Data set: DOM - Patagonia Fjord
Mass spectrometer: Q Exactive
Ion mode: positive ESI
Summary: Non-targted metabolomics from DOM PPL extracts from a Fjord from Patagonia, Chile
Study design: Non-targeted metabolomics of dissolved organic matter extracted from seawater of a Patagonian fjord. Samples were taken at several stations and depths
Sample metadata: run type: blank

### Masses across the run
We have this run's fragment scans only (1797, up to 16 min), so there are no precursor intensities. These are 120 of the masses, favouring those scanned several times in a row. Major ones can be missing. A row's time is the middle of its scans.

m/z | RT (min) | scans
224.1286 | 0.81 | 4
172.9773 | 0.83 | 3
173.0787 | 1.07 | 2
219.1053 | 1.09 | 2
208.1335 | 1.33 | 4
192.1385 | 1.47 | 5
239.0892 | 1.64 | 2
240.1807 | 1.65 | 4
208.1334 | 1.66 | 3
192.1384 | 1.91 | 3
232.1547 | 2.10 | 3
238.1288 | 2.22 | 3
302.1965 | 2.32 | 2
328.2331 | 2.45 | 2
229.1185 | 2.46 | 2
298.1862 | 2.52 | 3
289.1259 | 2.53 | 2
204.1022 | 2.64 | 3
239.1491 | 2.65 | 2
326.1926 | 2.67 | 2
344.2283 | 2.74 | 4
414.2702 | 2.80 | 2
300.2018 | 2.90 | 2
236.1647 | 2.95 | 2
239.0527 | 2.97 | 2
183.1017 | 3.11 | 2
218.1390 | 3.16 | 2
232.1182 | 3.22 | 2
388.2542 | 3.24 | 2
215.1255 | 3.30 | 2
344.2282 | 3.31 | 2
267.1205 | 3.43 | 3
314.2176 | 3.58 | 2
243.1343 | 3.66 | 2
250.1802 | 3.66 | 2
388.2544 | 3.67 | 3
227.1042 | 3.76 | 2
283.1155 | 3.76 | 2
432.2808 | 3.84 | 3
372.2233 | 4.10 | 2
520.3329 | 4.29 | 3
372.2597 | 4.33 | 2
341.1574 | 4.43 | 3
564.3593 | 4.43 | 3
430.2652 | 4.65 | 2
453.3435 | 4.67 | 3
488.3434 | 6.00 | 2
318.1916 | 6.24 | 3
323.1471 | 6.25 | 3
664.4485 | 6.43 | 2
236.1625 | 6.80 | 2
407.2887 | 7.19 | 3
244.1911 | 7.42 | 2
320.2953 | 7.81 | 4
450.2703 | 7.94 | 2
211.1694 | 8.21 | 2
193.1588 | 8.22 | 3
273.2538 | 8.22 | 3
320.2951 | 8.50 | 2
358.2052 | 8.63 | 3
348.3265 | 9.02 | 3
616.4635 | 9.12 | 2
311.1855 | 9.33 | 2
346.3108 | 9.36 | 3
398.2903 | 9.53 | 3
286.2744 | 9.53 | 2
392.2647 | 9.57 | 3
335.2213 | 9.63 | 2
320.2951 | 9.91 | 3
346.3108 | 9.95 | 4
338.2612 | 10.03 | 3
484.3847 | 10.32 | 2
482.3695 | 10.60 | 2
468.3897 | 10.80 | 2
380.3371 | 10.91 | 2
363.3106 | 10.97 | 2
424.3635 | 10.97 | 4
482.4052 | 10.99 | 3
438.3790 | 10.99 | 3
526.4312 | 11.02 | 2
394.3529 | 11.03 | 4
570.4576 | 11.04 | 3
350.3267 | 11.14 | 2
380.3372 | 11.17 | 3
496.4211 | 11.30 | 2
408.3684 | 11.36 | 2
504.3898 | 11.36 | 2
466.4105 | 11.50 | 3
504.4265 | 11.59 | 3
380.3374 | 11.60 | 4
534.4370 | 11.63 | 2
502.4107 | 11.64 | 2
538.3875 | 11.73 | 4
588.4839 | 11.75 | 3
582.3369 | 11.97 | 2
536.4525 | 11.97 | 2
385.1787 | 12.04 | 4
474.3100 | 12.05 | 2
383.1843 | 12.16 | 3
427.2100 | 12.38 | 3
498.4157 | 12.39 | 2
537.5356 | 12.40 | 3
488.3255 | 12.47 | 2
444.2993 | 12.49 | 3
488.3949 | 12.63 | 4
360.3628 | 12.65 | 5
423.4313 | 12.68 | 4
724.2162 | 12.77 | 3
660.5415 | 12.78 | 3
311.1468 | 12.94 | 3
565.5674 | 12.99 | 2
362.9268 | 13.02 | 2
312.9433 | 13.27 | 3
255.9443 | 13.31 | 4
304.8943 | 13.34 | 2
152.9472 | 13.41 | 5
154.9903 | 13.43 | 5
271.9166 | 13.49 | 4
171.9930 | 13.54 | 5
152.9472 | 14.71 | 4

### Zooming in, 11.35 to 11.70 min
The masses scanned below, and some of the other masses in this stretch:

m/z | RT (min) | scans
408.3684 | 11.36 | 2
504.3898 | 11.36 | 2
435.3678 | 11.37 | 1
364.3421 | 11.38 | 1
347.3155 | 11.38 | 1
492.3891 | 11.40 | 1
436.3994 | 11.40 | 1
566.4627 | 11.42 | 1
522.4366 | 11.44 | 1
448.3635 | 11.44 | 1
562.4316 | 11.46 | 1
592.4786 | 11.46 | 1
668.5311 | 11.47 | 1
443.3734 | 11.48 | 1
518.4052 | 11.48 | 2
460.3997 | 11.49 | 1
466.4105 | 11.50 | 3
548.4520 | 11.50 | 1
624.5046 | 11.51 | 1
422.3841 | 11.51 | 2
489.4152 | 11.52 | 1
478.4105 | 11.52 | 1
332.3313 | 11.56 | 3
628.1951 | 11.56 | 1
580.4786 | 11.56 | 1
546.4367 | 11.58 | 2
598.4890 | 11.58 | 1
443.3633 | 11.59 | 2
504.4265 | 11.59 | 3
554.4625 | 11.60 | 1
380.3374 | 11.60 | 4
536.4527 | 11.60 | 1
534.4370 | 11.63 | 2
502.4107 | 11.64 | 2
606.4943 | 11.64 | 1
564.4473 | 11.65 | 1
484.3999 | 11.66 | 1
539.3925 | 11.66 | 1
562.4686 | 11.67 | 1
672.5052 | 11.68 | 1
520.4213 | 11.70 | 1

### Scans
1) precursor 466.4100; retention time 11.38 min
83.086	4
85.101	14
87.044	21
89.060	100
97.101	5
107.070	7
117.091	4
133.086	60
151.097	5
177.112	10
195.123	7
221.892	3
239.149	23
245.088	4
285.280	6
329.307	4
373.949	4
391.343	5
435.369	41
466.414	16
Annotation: Tentatively CCCCCCCCCCCCCCCOCCOCCOCCOCCOCCO or a related isomer (C25H52O6, [M+NH4]+). Class: Organooxygen compounds.
Peaks:
- m/z 85.101 C6H13+
- m/z 87.044 C4H7O2+
- m/z 97.101 C7H13+
- m/z 107.070 C4H11O3+
- m/z 117.091 C6H13O2+
- m/z 151.097 C6H15O4+
- m/z 195.123 C8H19O5+
- m/z 239.149 C10H23O6+
- m/z 391.343 C22H47O5+ (C3H9NO lost)
- m/z 435.369 C24H51O6+ (CH5N lost)
- m/z 466.414 precursor

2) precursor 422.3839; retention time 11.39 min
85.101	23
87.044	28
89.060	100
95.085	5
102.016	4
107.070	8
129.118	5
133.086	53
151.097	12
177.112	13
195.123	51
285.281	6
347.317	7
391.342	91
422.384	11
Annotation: Tentatively 2-[2-[2-(2-pentadecoxyethoxy)ethoxy]ethoxy]ethanol, CCCCCCCCCCCCCCCOCCOCCOCCOCCO or a related isomer (C23H48O5, [M+NH4]+). A better scan would help confirm this.
Peaks:
- m/z 85.101 C6H13+
- m/z 87.044 C4H7O2+
- m/z 95.085 C7H11+
- m/z 107.070 C4H11O3+
- m/z 151.097 C6H15O4+
- m/z 195.123 C8H19O5+
- m/z 347.317 C20H43O4+ (C3H9NO lost)
- m/z 391.342 C22H47O5+ (CH5N lost)
- m/z 422.384 precursor
Possible structures for C23H48O5 [M+NH4]+ (probability):
- 2-[2-[2-(2-pentadecoxyethoxy)ethoxy]ethoxy]ethanol, CCCCCCCCCCCCCCCOCCOCCOCCOCCO 31%
- 1-[2-[2-[2-(2-ethoxyethoxy)ethoxy]ethoxy]ethoxy]tridecane, CCCCCCCCCCCCCOCCOCCOCCOCCOCC 3%
- CC(C)CCCC(C)CCCC(C)CCOCCOCCOCCOCCO 3%
- not listed 63%

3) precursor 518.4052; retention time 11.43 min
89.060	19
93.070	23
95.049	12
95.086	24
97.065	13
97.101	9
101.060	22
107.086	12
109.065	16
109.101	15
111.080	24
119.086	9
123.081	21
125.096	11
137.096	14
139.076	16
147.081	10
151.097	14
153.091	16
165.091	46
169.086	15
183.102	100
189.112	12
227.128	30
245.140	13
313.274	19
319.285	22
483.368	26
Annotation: Ion formula probably C28H56NO7+. A better scan would help confirm this.
Peaks:
- m/z 93.070 C7H9+
- m/z 95.049 C6H7O+
- m/z 95.086 C7H11+
- m/z 97.065 C6H9O+
- m/z 97.101 C7H13+
- m/z 101.060 C5H9O2+
- m/z 107.086 C8H11+
- m/z 109.065 C7H9O+
- m/z 109.101 C8H13+
- m/z 111.080 C7H11O+
- m/z 119.086 C9H11+
- m/z 123.081 C8H11O+
- m/z 125.096 C8H13O+
- m/z 137.096 C9H13O+
- m/z 139.076 C8H11O2+
- m/z 147.081 C10H11O+
- m/z 151.097 C6H15O4+
- m/z 153.091 C9H13O2+
- m/z 165.091 C10H13O2+
- m/z 169.086 C9H13O3+
- m/z 183.102 C10H15O3+
- m/z 189.112 C9H17O4+
- m/z 227.128 C12H19O4+
- m/z 313.274 C19H37O3+
- m/z 319.285 C18H39O4+ (C10H17NO3 lost)
- m/z 483.368 C28H51O6+ (H2O + NH3 lost)

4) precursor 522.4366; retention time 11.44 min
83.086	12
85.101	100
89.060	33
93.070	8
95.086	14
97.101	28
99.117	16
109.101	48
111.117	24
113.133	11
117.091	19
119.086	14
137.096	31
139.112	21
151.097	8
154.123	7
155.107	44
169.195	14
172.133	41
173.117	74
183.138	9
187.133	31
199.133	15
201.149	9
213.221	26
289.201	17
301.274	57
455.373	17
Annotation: Composition C28H60NO7+; not identified further.
Peaks:
- m/z 83.086 C6H11+
- m/z 85.101 C6H13+
- m/z 93.070 C7H9+
- m/z 95.086 C7H11+
- m/z 97.101 C7H13+
- m/z 99.117 C7H15+
- m/z 109.101 C8H13+
- m/z 111.117 C8H15+
- m/z 113.133 C8H17+
- m/z 117.091 C6H13O2+
- m/z 119.086 C9H11+
- m/z 137.096 C9H13O+
- m/z 139.112 C9H15O+
- m/z 151.097 C6H15O4+
- m/z 154.123 C9H16NO+
- m/z 155.107 C9H15O2+
- m/z 169.195 C12H25+
- m/z 172.133 C9H18NO2+
- m/z 173.117 C9H17O3+
- m/z 183.138 C11H19O2+
- m/z 187.133 C10H19O3+
- m/z 199.133 C11H19O3+
- m/z 201.149 C11H21O3+
- m/z 213.221 C14H29O+
- m/z 301.274 C18H37O3+
- m/z 455.373 C27H51O5+

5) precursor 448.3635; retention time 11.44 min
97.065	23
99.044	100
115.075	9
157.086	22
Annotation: Ion formula probably C24H50NO6+.
Peaks:
- m/z 97.065 C6H9O+
- m/z 99.044 C5H7O2+
- m/z 115.075 C6H11O2+
- m/z 157.086 C8H13O3+

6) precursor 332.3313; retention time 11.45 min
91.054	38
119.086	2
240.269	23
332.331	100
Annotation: [M]+ of C23H42N: Benzyl-dimethyl-tetradecylammonium, CCCCCCCCCCCCCC[N+](C)(C)Cc1ccccc1, or an isomer much like it. Class: Benzene and substituted derivatives.
Peaks:
- m/z 91.054 C7H7+
- m/z 119.086 C9H11+
- m/z 240.269 C16H34N+ (C7H8 lost)
- m/z 332.331 precursor

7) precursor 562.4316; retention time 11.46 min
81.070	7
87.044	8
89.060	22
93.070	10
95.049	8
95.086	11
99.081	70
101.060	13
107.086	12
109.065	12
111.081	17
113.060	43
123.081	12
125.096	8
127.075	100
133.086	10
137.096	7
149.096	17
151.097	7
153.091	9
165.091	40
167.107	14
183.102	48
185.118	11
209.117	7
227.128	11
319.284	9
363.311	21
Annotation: Tentative formulas, best first: C30H60NO8+, score 0.83. If C30H60NO8+: peaks explained: 363.311 C20H43O5+, 319.284 C18H39O4+, 227.128 C12H19O4+, 209.117 C12H17O3+, 185.118 C10H17O3+, 183.102 C10H15O3+, 167.107 C10H15O2+, 165.091 C10H13O2+, 153.091 C9H13O2+, 151.097 C6H15O4+, 149.096 C10H13O+, 137.096 C9H13O+, 127.075 C7H11O2+, 125.096 C8H13O+, 123.081 C8H11O+, 113.060 C6H9O2+, 111.081 C7H11O+, 109.065 C7H9O+, 107.086 C8H11+, 101.060 C5H9O2+, 99.081 C6H11O+, 95.086 C7H11+, 95.049 C6H7O+, 93.070 C7H9+, 87.044 C4H7O2+, 81.070 C6H9+. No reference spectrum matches.

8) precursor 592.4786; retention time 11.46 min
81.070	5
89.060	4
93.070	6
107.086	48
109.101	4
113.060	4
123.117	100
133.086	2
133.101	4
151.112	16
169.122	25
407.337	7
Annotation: Ion formula probably C32H66NO8+.
Peaks:
- m/z 81.070 C6H9+
- m/z 93.070 C7H9+
- m/z 107.086 C8H11+
- m/z 123.117 C9H15+
- m/z 133.101 C10H13+
- m/z 151.112 C10H15O+
- m/z 169.122 C10H17O2+
- m/z 407.337 C22H47O6+ (C10H19NO2 lost)
Possible structures for C32H62O8 [M+NH4]+ (probability):
- 1-(O-Glucopyranosyl)-3-keto-25R-hexacosanol, CC(O)CCCCCCCCCCCCCCCCCCCCCC(=O)CCOC1OC(CO)C(O)C(O)C1O 14%
- CC(O)CCCCCCCCCCCCCCCCCCCCCCCC(=O)OC1OC(CO)C(O)C(O)C1O 3%
- not listed 83%

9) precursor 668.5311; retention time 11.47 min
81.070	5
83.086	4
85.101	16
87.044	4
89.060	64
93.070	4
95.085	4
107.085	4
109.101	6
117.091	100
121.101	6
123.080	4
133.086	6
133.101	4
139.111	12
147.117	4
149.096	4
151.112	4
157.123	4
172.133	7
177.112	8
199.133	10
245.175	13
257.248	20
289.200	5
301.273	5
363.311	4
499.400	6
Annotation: Ion formula probably C35H74NO10+.
Peaks:
- m/z 81.070 C6H9+
- m/z 85.101 C6H13+
- m/z 95.085 C7H11+
- m/z 109.101 C8H13+
- m/z 117.091 C6H13O2+
- m/z 121.101 C9H13+
- m/z 123.080 C8H11O+
- m/z 133.101 C10H13+
- m/z 139.111 C9H15O+
- m/z 149.096 C10H13O+
- m/z 172.133 C9H18NO2+
- m/z 199.133 C11H19O3+
- m/z 245.175 C13H25O4+
- m/z 257.248 C16H33O2+
- m/z 289.200 C15H29O5+
- m/z 301.273 C18H37O3+
- m/z 363.311 C20H43O5+

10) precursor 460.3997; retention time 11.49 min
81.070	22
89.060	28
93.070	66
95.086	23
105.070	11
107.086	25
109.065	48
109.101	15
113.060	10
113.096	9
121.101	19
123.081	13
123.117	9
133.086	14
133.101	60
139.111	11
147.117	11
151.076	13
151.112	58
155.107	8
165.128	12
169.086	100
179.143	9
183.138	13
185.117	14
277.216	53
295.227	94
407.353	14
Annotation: Small ions: 165.128 C11H17O+, 155.107 C9H15O2+, 151.112 C10H15O+, 151.076 C9H11O2+, 147.117 C11H15+, 133.101 C10H13+, 133.086 C6H13O3+, 123.117 C9H15+, 123.081 C8H11O+, 121.101 C9H13+, 113.096 C7H13O+, 113.060 C6H9O2+, 109.101 C8H13+, 109.065 C7H9O+, 107.086 C8H11+, 105.070 C8H9+, 95.086 C7H11+, 93.070 C7H9+, 89.060 C4H9O2+, 81.070 C6H9+. Possible markers: 89.060 (polyethylene glycol unit). No confident formula. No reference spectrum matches.

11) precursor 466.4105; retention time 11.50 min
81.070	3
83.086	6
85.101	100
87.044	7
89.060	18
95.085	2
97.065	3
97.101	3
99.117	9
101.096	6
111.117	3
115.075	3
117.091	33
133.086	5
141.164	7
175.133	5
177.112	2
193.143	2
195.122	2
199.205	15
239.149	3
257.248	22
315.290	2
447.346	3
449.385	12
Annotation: Likely formula C25H52O6 ([M+NH4]+, ion C25H56NO6+). Class: Organooxygen compounds.
Peaks:
- m/z 83.086 C6H11+
- m/z 85.101 C6H13+
- m/z 87.044 C4H7O2+
- m/z 99.117 C7H15+
- m/z 101.096 C6H13O+
- m/z 117.091 C6H13O2+
- m/z 141.164 C10H21+
- m/z 175.133 C9H19O3+
- m/z 199.205 C13H27O+
- m/z 449.385 C25H53O6+ (NH3 lost)
Possible structures for C25H52O6 [M+NH4]+ (probability):
- CCCCCCCCCCOCC(C)OCC(C)OCC(C)OCC(C)OCC(C)O (in silico) 19%
- CCCCCCCCCCOC(C)COC(C)COC(C)COC(C)COC(C)CO 4%
- not listed 77%

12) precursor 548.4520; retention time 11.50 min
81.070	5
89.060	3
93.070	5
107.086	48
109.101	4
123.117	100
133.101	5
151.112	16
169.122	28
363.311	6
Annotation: Composition C30H62NO7+; not identified further. This ion alone may not settle the call.
Peaks:
- m/z 81.070 C6H9+
- m/z 93.070 C7H9+
- m/z 107.086 C8H11+
- m/z 123.117 C9H15+
- m/z 133.101 C10H13+
- m/z 151.112 C10H15O+
- m/z 169.122 C10H17O2+
- m/z 363.311 C20H43O5+ (C10H19NO2 lost)

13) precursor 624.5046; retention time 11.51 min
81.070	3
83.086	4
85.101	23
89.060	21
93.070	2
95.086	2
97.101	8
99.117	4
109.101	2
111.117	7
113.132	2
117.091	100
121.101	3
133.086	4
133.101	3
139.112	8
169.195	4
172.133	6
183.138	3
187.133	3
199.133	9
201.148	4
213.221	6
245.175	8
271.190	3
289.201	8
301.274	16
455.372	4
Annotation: Ion formula probably C33H70NO9+. This ion alone may not settle the call.
Peaks:
- m/z 85.101 C6H13+
- m/z 97.101 C7H13+
- m/z 99.117 C7H15+
- m/z 111.117 C8H15+
- m/z 117.091 C6H13O2+
- m/z 139.112 C9H15O+
- m/z 172.133 C9H18NO2+
- m/z 199.133 C11H19O3+
- m/z 201.148 C11H21O3+
- m/z 213.221 C14H29O+
- m/z 245.175 C13H25O4+
- m/z 289.201 C15H29O5+
- m/z 301.274 C18H37O3+

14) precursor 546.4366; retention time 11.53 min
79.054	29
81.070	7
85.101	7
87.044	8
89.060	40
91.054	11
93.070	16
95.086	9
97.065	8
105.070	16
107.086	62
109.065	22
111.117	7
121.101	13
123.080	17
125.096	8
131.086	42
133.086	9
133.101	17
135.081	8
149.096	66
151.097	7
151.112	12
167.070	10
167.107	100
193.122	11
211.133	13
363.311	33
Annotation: Likely formula C30H56O7 ([M+NH4]+, ion C30H60NO7+).
Peaks:
- m/z 79.054 C6H7+
- m/z 81.070 C6H9+
- m/z 85.101 C6H13+
- m/z 87.044 C4H7O2+
- m/z 91.054 C7H7+
- m/z 93.070 C7H9+
- m/z 95.086 C7H11+
- m/z 97.065 C6H9O+
- m/z 105.070 C8H9+
- m/z 107.086 C8H11+
- m/z 109.065 C7H9O+
- m/z 111.117 C8H15+
- m/z 121.101 C9H13+
- m/z 123.080 C8H11O+
- m/z 125.096 C8H13O+
- m/z 131.086 C10H11+
- m/z 133.101 C10H13+
- m/z 135.081 C9H11O+
- m/z 149.096 C10H13O+
- m/z 151.097 C6H15O4+
- m/z 151.112 C10H15O+
- m/z 167.070 C9H11O3+
- m/z 167.107 C10H15O2+
- m/z 193.122 C12H17O2+
- m/z 211.133 C12H19O3+
- m/z 363.311 C20H43O5+ (C10H17NO2 lost)

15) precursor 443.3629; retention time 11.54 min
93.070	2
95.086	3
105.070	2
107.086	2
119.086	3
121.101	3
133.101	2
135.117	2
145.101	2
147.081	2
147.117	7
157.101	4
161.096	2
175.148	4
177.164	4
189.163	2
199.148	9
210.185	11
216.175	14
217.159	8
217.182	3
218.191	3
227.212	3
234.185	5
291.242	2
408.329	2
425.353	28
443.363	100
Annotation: Composition C28H47N2O2+; not identified further.
Peaks:
- m/z 93.070 C7H9+
- m/z 95.086 C7H11+
- m/z 105.070 C8H9+
- m/z 107.086 C8H11+
- m/z 119.086 C9H11+
- m/z 121.101 C9H13+
- m/z 133.101 C10H13+
- m/z 135.117 C10H15+
- m/z 145.101 C11H13+
- m/z 147.081 C10H11O+
- m/z 147.117 C11H15+
- m/z 157.101 C12H13+
- m/z 161.096 C11H13O+
- m/z 175.148 C13H19+
- m/z 177.164 C13H21+
- m/z 189.163 C14H21+
- m/z 199.148 C15H19+
- m/z 210.185 C13H24NO+
- m/z 216.175 C15H22N+
- m/z 217.159 C15H21O+
- m/z 218.191 C15H24N+
- m/z 227.212 C13H27N2O+
- m/z 234.185 C15H24NO+
- m/z 291.242 C18H31N2O+ (C10H16O lost)
- m/z 425.353 C28H45N2O+ (H2O lost)
- m/z 443.363 precursor

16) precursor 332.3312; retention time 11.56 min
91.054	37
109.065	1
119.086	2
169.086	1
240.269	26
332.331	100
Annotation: [M]+ of C23H42N: Benzyl-dimethyl-tetradecylammonium, CCCCCCCCCCCCCC[N+](C)(C)Cc1ccccc1, or an isomer much like it. Class: Benzene and substituted derivatives.
Peaks:
- m/z 91.054 C7H7+
- m/z 119.086 C9H11+
- m/z 240.269 C16H34N+ (C7H8 lost)
- m/z 332.331 precursor

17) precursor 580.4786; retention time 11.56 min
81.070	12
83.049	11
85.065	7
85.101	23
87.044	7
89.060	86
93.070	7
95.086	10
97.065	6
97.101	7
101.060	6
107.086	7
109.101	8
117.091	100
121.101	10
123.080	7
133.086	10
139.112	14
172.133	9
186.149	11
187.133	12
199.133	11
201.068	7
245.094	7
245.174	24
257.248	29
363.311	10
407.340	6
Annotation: Ion formula probably C31H66NO8+.
Peaks:
- m/z 81.070 C6H9+
- m/z 83.049 C5H7O+
- m/z 85.065 C5H9O+
- m/z 85.101 C6H13+
- m/z 87.044 C4H7O2+
- m/z 93.070 C7H9+
- m/z 95.086 C7H11+
- m/z 97.065 C6H9O+
- m/z 97.101 C7H13+
- m/z 101.060 C5H9O2+
- m/z 107.086 C8H11+
- m/z 109.101 C8H13+
- m/z 117.091 C6H13O2+
- m/z 121.101 C9H13+
- m/z 123.080 C8H11O+
- m/z 139.112 C9H15O+
- m/z 172.133 C9H18NO2+
- m/z 186.149 C10H20NO2+
- m/z 187.133 C10H19O3+
- m/z 199.133 C11H19O3+
- m/z 245.174 C13H25O4+
- m/z 257.248 C16H33O2+
- m/z 363.311 C20H43O5+

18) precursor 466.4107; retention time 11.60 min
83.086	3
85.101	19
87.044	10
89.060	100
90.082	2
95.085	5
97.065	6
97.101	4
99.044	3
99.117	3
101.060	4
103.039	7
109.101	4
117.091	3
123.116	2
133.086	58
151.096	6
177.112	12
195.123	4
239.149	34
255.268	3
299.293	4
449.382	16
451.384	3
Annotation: Tentatively CCCCCCCCCCCCCCCOCCOCCOCCOCCOCCO or a related isomer (C25H52O6, [M+NH4]+). Class: Organooxygen compounds.
Peaks:
- m/z 85.101 C6H13+
- m/z 87.044 C4H7O2+
- m/z 95.085 C7H11+
- m/z 97.065 C6H9O+
- m/z 97.101 C7H13+
- m/z 101.060 C5H9O2+
- m/z 103.039 C4H7O3+
- m/z 151.096 C6H15O4+
- m/z 195.123 C8H19O5+
- m/z 239.149 C10H23O6+

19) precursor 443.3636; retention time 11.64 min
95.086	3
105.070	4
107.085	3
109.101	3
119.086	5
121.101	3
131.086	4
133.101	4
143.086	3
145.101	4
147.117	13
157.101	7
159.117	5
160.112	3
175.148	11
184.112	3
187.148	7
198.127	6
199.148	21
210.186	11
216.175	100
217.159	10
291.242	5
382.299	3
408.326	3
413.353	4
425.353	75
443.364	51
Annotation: Composition C28H47N2O2+; not identified further.
Peaks:
- m/z 105.070 C8H9+
- m/z 119.086 C9H11+
- m/z 147.117 C11H15+
- m/z 157.101 C12H13+
- m/z 159.117 C12H15+
- m/z 175.148 C13H19+
- m/z 187.148 C14H19+
- m/z 198.127 C14H16N+
- m/z 199.148 C15H19+
- m/z 210.186 C13H24NO+
- m/z 216.175 C15H22N+
- m/z 217.159 C15H21O+
- m/z 291.242 C18H31N2O+ (C10H16O lost)
- m/z 413.353 C27H45N2O+ (CH2O lost)
- m/z 425.353 C28H45N2O+ (H2O lost)
- m/z 443.364 precursor

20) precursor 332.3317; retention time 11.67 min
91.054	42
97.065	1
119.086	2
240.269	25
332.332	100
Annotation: [M]+ of C23H42N: Benzyl-dimethyl-tetradecylammonium, CCCCCCCCCCCCCC[N+](C)(C)Cc1ccccc1, or an isomer much like it. Class: Benzene and substituted derivatives.
Peaks:
- m/z 91.054 C7H7+
- m/z 119.086 C9H11+
- m/z 240.269 C16H34N+ (C7H8 lost)
- m/z 332.332 precursor

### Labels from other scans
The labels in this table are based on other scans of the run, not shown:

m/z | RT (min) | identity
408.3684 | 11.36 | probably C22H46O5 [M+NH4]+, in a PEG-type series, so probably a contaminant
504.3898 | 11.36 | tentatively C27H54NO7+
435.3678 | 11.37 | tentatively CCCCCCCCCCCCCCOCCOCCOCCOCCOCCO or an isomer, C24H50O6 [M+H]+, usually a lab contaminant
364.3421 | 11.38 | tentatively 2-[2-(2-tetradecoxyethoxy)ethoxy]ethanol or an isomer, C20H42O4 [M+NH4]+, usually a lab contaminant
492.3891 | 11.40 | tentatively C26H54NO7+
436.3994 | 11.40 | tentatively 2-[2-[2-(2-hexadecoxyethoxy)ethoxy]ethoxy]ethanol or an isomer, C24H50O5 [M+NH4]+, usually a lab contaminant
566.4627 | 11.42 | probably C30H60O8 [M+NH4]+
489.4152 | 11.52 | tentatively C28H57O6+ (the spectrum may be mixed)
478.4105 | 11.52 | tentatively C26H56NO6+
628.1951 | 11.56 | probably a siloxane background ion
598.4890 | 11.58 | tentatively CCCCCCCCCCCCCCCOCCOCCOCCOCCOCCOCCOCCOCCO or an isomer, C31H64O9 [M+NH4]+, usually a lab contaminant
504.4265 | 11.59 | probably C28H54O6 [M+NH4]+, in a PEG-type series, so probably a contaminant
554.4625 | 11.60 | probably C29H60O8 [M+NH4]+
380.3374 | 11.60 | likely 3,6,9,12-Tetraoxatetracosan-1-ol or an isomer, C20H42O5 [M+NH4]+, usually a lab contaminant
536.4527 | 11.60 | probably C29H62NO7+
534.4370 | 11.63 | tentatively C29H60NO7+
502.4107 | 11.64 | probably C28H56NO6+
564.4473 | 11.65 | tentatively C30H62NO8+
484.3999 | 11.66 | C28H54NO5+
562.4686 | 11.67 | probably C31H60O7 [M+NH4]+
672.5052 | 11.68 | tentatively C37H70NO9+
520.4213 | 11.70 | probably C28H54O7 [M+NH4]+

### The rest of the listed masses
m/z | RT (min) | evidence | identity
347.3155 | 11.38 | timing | probably [M+H]+ of the molecule that gives 364.3421 (tentatively 2-[2-(2-tetradecoxyethoxy)ethoxy]ethanol or an isomer), usually a lab contaminant
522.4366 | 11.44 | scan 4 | C28H60NO7+
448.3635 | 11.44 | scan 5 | tentatively C24H50NO6+
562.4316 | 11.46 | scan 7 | unassigned
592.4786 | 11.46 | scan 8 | tentatively C32H66NO8+, in a PEG-type series, so probably a contaminant
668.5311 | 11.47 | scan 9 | tentatively C35H74NO10+
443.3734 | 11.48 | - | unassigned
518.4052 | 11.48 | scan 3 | tentatively C28H56NO7+
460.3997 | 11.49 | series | likely an ethoxylated polymer, in a series with steps of C2H4O
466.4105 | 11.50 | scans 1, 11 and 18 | tentatively CCCCCCCCCCCCCCCOCCOCCOCCOCCOCCO or an isomer, C25H52O6 [M+NH4]+, usually a lab contaminant
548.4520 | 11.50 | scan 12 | probably C30H62NO7+, in a PEG-type series, so probably a contaminant
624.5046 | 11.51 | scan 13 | tentatively C33H70NO9+
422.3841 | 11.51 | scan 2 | tentatively 2-[2-[2-(2-pentadecoxyethoxy)ethoxy]ethoxy]ethanol or an isomer, C23H48O5 [M+NH4]+, usually a lab contaminant
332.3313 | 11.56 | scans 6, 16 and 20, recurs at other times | Benzyl-dimethyl-tetradecylammonium or an isomer, C23H42N [M]+, usually a lab contaminant (perhaps background, or a peak's tail)
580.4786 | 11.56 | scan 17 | tentatively C31H66NO8+
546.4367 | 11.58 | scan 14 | probably C30H56O7 [M+NH4]+
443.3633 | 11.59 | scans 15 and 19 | C28H47N2O2+
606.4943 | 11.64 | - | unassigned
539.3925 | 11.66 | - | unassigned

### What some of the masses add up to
- At 11.38 min, 2 masses probably come from one molecule, tentatively 2-[2-(2-tetradecoxyethoxy)ethoxy]ethanol or an isomer (C20H42O4), usually a lab contaminant: 364.3421 [M+NH4]+ and 347.3155 [M+H]+.